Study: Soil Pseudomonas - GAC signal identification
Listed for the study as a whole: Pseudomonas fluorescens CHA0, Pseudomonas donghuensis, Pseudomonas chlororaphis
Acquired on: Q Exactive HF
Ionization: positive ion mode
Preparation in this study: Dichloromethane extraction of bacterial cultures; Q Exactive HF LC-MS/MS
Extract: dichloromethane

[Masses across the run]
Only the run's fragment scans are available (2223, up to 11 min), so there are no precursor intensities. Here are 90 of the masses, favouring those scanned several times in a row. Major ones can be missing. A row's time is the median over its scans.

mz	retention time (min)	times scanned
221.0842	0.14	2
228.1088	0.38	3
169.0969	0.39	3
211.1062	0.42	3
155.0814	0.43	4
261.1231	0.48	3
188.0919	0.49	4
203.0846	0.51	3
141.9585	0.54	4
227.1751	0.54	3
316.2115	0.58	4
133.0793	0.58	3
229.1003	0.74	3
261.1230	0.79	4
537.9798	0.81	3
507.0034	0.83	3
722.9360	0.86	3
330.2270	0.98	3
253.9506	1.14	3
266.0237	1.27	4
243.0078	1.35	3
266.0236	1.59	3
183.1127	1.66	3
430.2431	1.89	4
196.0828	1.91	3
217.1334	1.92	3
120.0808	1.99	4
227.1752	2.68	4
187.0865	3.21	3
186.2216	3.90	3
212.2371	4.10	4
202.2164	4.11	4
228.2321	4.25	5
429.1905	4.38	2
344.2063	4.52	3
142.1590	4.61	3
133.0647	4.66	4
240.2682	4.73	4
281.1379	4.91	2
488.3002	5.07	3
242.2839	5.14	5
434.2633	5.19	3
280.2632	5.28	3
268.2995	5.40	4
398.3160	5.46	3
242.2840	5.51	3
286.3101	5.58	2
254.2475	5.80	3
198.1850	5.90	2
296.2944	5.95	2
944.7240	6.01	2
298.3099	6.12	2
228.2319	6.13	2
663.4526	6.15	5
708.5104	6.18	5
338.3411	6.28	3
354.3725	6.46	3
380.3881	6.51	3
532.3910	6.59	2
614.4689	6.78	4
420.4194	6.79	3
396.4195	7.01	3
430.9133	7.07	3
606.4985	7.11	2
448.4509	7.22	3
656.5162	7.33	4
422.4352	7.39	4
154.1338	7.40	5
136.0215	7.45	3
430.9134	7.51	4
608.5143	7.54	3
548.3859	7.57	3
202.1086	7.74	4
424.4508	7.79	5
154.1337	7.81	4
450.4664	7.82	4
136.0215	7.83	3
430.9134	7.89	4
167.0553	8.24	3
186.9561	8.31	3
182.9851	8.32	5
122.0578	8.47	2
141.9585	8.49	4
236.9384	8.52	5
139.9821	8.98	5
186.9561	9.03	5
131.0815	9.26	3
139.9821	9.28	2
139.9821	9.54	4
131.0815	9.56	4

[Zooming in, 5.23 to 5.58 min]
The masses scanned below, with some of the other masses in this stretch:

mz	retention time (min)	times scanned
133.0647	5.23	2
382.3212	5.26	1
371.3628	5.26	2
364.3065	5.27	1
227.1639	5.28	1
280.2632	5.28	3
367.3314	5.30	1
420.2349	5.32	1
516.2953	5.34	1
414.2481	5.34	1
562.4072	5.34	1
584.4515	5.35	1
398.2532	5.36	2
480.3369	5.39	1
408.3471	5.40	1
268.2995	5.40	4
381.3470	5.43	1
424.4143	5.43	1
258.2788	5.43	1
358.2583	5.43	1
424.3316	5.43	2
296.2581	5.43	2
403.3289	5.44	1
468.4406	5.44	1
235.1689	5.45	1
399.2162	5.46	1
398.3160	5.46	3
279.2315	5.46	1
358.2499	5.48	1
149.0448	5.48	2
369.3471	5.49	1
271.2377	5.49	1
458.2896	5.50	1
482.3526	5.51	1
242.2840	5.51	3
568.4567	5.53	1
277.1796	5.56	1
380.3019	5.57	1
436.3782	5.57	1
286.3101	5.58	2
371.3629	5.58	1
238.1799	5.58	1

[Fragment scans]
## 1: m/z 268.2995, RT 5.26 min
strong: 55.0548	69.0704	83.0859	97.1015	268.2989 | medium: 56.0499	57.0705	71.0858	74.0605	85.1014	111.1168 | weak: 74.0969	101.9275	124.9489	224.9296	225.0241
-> Ion formula C18H38N+; adduct and structure open.
Peaks: 55.0548 C4H7+ | 56.0499 C3H6N+ | 57.0705 C4H9+ | 69.0704 C5H9+ | 71.0858 C5H11+ | 83.0859 C6H11+ | 85.1014 C6H13+ | 97.1015 C7H13+ | 111.1168 C8H15+ | 268.2989 precursor

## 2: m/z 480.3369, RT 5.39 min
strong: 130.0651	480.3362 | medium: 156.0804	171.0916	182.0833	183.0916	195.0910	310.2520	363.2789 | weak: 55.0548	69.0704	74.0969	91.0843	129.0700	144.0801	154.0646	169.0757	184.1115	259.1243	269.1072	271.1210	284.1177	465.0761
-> By mass alone: 171.0916 C11H11N2+, 156.0804 C11H10N+, 130.0651 C9H8N+, 129.0700 C10H9+. Formula: undetermined. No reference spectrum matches.

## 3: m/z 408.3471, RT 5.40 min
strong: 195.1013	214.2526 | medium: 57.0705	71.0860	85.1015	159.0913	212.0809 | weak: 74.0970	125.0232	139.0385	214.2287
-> Formula candidates: C25H46NO3+, score 0.89. The first would be C25H45NO3 as [M+H]+. Under C25H46NO3+: assigned ions: 214.2526 C14H32N+, 195.1013 C11H15O3+, 85.1015 C6H13+, 74.0970 C4H12N+, 71.0860 C5H11+, 57.0705 C4H9+. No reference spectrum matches.

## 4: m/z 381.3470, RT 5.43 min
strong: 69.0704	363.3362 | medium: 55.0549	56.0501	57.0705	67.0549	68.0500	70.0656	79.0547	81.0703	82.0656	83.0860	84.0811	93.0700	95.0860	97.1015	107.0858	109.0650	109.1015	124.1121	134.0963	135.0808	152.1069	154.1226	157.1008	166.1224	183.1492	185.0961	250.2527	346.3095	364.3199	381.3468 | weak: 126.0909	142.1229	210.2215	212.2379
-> Ion formula C23H45N2O2+; adduct and structure open.
Peaks: 55.0549 C4H7+ | 56.0501 C3H6N+ | 57.0705 C4H9+ | 67.0549 C5H7+ | 68.0500 C4H6N+ | 69.0704 C5H9+ | 70.0656 C4H8N+ | 79.0547 C6H7+ | 81.0703 C6H9+ | 82.0656 C5H8N+ | 83.0860 C6H11+ | 84.0811 C5H10N+ | 93.0700 C7H9+ | 95.0860 C7H11+ | 97.1015 C7H13+ | 107.0858 C8H11+ | 109.0650 C7H9O+ | 109.1015 C8H13+ | 124.1121 C8H14N+ | 126.0909 C7H12NO+ | 134.0963 C9H12N+ | 135.0808 C9H11O+ | 142.1229 C8H16NO+ | 152.1069 C9H14NO+ | 154.1226 C9H16NO+ | 157.1008 C12H13+ | 166.1224 C10H16NO+ | 183.1492 C10H19N2O+ | 210.2215 C14H28N+ | 212.2379 C14H30N+ | 250.2527 C17H32N+ | 363.3362 C23H43N2O+ | 381.3468 precursor

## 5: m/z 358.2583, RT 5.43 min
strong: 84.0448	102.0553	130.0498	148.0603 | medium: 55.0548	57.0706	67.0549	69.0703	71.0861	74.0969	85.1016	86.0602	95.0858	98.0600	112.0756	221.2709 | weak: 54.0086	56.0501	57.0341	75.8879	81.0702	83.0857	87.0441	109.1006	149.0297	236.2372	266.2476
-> Likely 2-(tetradecanoylamino)pentanedioic acid, CCCCCCCCCCCCCC(=O)NC(CCC(=O)O)C(=O)O or a close isomer (C19H35NO5, [M+H]+). Likely class: Carboxylic acids and derivatives.
Peaks: 55.0548 C4H7+ | 57.0706 C4H9+ | 67.0549 C5H7+ | 69.0703 C5H9+ | 71.0861 C5H11+ | 74.0969 C4H12N+ | 84.0448 C4H6NO+ | 85.1016 C6H13+ | 86.0602 C4H8NO+ | 87.0441 C4H7O2+ | 95.0858 C7H11+ | 98.0600 C5H8NO+ | 102.0553 C4H8NO2+ | 112.0756 C6H10NO+ | 130.0498 C5H8NO3+ | 148.0603 C5H10NO4+ | 266.2476 C17H32NO+

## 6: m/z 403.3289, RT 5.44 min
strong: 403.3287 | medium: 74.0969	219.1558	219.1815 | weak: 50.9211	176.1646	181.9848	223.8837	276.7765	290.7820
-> Ion formula C23H44N2NaO2+; adduct and structure open. This ion alone may not settle the call.

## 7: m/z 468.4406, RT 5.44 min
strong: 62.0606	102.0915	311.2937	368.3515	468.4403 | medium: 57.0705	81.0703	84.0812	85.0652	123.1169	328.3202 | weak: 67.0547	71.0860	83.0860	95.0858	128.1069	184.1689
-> Likely CCCCCCCCCCCCCCCCCC(=O)OCCN1C(C)(C)CC(O)CC1(C)C or a close isomer (C29H57NO3, [M+H]+). Likely class: Fatty Acyls.
Peaks: 57.0705 C4H9+ | 62.0606 C2H8NO+ | 81.0703 C6H9+ | 84.0812 C5H10N+ | 85.0652 C5H9O+ | 102.0915 C5H12NO+ | 123.1169 C9H15+ | 311.2937 C20H39O2+ | 368.3515 C23H46NO2+ | 468.4403 precursor

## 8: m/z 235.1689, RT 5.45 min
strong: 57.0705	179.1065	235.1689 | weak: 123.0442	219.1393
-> Likely 3,5-Ditert-butyl-4-hydroxybenzaldehyde, CC(C)(C)c1cc(C=O)cc(C(C)(C)C)c1O (C15H22O2, [M+H]+).
Peaks: 57.0705 C4H9+ (piece *C(C)(C)C) | 123.0442 C7H7O2+ | 179.1065 C11H15O2+ (piece *c1cc(C=O)cc(C(C)(C)C)c1O) | 235.1689 precursor
Possible structures for C15H22O2 [M+H]+ (probability): 3,5-Ditert-butyl-4-hydroxybenzaldehyde, CC(C)(C)c1cc(C=O)cc(C(C)(C)C)c1O (75%) | 3,5-Di-tert-butylsalicylaldehyde, CC(C)(C)c1cc(C=O)c(O)c(C(C)(C)C)c1 (6%) | none of these (19%)

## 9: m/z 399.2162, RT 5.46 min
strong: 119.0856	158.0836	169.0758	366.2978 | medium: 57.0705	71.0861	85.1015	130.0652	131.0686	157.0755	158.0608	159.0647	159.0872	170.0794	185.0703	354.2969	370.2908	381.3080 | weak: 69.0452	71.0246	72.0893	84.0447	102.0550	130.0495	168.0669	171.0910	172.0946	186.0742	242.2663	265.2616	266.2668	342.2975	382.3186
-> By mass alone: 130.0652 C9H8N+, 119.0856 C9H11+, 85.1015 C6H13+. Formula: undetermined. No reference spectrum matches.

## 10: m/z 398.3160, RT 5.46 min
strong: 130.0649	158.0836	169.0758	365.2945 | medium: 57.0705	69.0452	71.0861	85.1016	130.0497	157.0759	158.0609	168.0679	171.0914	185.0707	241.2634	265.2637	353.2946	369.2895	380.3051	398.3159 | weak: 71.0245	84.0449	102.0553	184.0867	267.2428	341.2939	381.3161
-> C25H40N3O+ fits the precursor's mass; [M+H]+ of C25H39N3O. Structure not assigned.
Peaks: 57.0705 C4H9+ | 69.0452 C3H5N2+ | 71.0245 C2H3N2O+ | 71.0861 C5H11+ | 84.0449 C4H6NO+ | 85.1016 C6H13+ | 130.0649 C9H8N+ | 157.0759 C10H9N2+ | 158.0609 C10H8NO+ | 158.0836 C10H10N2+• | 169.0758 C11H9N2+ | 171.0914 C11H11N2+ | 184.0867 C11H10N3+ | 185.0707 C11H9N2O+ | 241.2634 C15H33N2+ | 265.2637 C17H33N2+ | 267.2428 C16H31N2O+ | 353.2946 C24H37N2+ | 369.2895 C24H37N2O+ | 398.3159 precursor

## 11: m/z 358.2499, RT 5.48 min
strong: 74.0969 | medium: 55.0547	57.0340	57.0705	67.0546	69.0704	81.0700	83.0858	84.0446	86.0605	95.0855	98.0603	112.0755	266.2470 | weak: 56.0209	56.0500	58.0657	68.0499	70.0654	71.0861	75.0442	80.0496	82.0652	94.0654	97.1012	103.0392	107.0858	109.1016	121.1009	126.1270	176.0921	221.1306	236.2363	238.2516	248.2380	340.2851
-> By mass alone: 112.0755 C6H10NO+, 98.0603 C5H8NO+, 95.0855 C7H11+, 86.0605 C4H8NO+, 84.0446 C4H6NO+, 83.0858 C6H11+, 81.0700 C6H9+, 74.0969 C4H12N+, 69.0704 C5H9+, 67.0546 C5H7+, 57.0340 C3H5O+, 55.0547 C4H7+. Formula candidates: C19H37NO3P+, score 0.08. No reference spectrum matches.

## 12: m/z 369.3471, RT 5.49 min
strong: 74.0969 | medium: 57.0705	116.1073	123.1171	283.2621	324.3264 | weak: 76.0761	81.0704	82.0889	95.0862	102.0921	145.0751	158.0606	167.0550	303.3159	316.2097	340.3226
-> Tentative composition C22H45N2O2+.
Peaks: 57.0705 C4H9+ | 74.0969 C4H12N+ | 81.0704 C6H9+ | 116.1073 C6H14NO+ | 123.1171 C9H15+ | 324.3264 C21H42NO+

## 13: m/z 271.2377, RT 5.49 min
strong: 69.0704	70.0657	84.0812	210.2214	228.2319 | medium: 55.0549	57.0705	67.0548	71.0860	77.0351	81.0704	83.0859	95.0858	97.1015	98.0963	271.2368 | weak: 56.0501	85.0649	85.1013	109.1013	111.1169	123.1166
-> Ion C15H31N2O2+, likely [M+H]+ of C15H30N2O2; structure open.
Peaks: 55.0549 C4H7+ | 57.0705 C4H9+ | 67.0548 C5H7+ | 69.0704 C5H9+ | 70.0657 C4H8N+ | 71.0860 C5H11+ | 81.0704 C6H9+ | 83.0859 C6H11+ | 84.0812 C5H10N+ | 95.0858 C7H11+ | 97.1015 C7H13+ | 98.0963 C6H12N+ | 109.1013 C8H13+ | 210.2214 C14H28N+ | 228.2319 C14H30NO+ | 271.2368 precursor

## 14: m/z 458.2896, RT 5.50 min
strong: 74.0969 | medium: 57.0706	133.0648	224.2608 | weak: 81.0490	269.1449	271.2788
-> Formula candidates: C27H40NO5+, score 0.55. Under C27H40NO5+: assigned product ions: 133.0648 C9H9O+, 74.0969 C4H12N+, 57.0706 C4H9+. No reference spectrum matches.

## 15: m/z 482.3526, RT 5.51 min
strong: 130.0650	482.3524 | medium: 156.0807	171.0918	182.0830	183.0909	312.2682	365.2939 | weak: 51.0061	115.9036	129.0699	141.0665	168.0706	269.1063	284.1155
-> By mass alone: 171.0918 C11H11N2+, 156.0807 C11H10N+, 130.0650 C9H8N+, 129.0699 C10H9+. Formula: undetermined. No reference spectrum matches.

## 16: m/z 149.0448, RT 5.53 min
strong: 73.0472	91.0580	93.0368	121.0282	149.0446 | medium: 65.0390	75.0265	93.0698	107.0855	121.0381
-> Formula: undetermined. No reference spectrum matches.

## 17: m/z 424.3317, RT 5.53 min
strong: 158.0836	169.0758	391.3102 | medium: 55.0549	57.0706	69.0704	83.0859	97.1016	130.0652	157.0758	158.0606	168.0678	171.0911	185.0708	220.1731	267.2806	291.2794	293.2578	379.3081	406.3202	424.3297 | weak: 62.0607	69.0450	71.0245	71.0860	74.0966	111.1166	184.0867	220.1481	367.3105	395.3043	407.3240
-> Tentative composition C27H42N3O+.
Peaks: 55.0549 C4H7+ | 57.0706 C4H9+ | 69.0704 C5H9+ | 83.0859 C6H11+ | 97.1016 C7H13+ | 130.0652 C9H8N+ | 157.0758 C10H9N2+ | 158.0606 C10H8NO+ | 158.0836 C10H10N2+• | 169.0758 C11H9N2+ | 171.0911 C11H11N2+ | 184.0867 C11H10N3+ | 185.0708 C11H9N2O+ | 267.2806 C17H35N2+ | 291.2794 C19H35N2+ | 424.3297 precursor

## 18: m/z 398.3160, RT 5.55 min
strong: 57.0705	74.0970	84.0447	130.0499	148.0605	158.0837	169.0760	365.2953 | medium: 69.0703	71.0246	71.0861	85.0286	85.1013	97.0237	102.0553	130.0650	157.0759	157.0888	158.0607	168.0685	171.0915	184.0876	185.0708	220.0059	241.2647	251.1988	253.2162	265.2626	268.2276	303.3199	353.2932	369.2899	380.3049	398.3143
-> Formula candidates: C25H40N3O+, score 0.75. The first would be C25H39N3O as [M+H]+. Under C25H40N3O+: fragment formulas: 369.2899 C24H37N2O+, 241.2647 C15H33N2+, 185.0708 C11H9N2O+, 184.0876 C11H10N3+, 171.0915 C11H11N2+, 169.0760 C11H9N2+, 158.0607 C10H8NO+, 157.0759 C10H9N2+, 130.0650 C9H8N+, 85.1013 C6H13+, 84.0447 C4H6NO+, 74.0970 C4H12N+, 71.0861 C5H11+, 71.0246 C2H3N2O+, 69.0703 C5H9+, 57.0705 C4H9+. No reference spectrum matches.

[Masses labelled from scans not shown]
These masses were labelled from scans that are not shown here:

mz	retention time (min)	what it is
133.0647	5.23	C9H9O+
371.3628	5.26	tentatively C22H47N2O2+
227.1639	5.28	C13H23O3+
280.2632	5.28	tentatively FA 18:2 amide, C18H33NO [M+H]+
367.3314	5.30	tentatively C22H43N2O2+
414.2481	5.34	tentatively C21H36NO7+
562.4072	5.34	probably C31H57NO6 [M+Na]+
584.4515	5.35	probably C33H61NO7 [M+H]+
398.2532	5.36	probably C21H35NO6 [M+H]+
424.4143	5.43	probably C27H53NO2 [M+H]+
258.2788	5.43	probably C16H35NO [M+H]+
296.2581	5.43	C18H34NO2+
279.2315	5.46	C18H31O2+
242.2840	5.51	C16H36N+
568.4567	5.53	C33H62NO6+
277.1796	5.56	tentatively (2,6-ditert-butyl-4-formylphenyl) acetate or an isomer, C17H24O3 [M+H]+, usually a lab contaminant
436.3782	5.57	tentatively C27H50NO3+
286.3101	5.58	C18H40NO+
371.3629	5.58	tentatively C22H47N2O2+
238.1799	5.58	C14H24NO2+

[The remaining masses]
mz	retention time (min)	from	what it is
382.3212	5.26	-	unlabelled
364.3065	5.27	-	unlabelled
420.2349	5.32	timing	probably [M+Na]+ of the molecule that gives 398.2532 (C21H35NO6)
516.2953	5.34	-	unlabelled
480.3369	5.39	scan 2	unlabelled
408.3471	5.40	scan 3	unlabelled
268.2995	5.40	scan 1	C18H38N+
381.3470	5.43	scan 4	C23H45N2O2+
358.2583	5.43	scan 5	likely 2-(tetradecanoylamino)pentanedioic acid or an isomer, C19H35NO5 [M+H]+
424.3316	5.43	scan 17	tentatively C27H42N3O+
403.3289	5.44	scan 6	probably C23H44N2NaO2+
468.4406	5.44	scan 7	likely CCCCCCCCCCCCCCCCCC(=O)OCCN1C(C)(C)CC(O)CC1(C)C or an isomer, C29H57NO3 [M+H]+, usually a lab contaminant
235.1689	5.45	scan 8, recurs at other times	likely 3,5-Ditert-butyl-4-hydroxybenzaldehyde, C15H22O2 [M+H]+, usually a lab contaminant (perhaps background, or a peak's tail)
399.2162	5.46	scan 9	unlabelled
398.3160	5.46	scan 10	probably C25H39N3O [M+H]+
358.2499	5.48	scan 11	unlabelled
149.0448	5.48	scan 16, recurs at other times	unlabelled (perhaps background, or a peak's tail)
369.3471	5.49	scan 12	tentatively C22H45N2O2+
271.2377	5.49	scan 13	probably C15H30N2O2 [M+H]+
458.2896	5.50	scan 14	unlabelled
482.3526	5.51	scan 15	unlabelled
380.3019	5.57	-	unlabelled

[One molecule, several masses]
- At 5.36 min, 2 masses probably come from one molecule, C21H35NO6: 398.2532 [M+H]+ and 420.2349 [M+Na]+.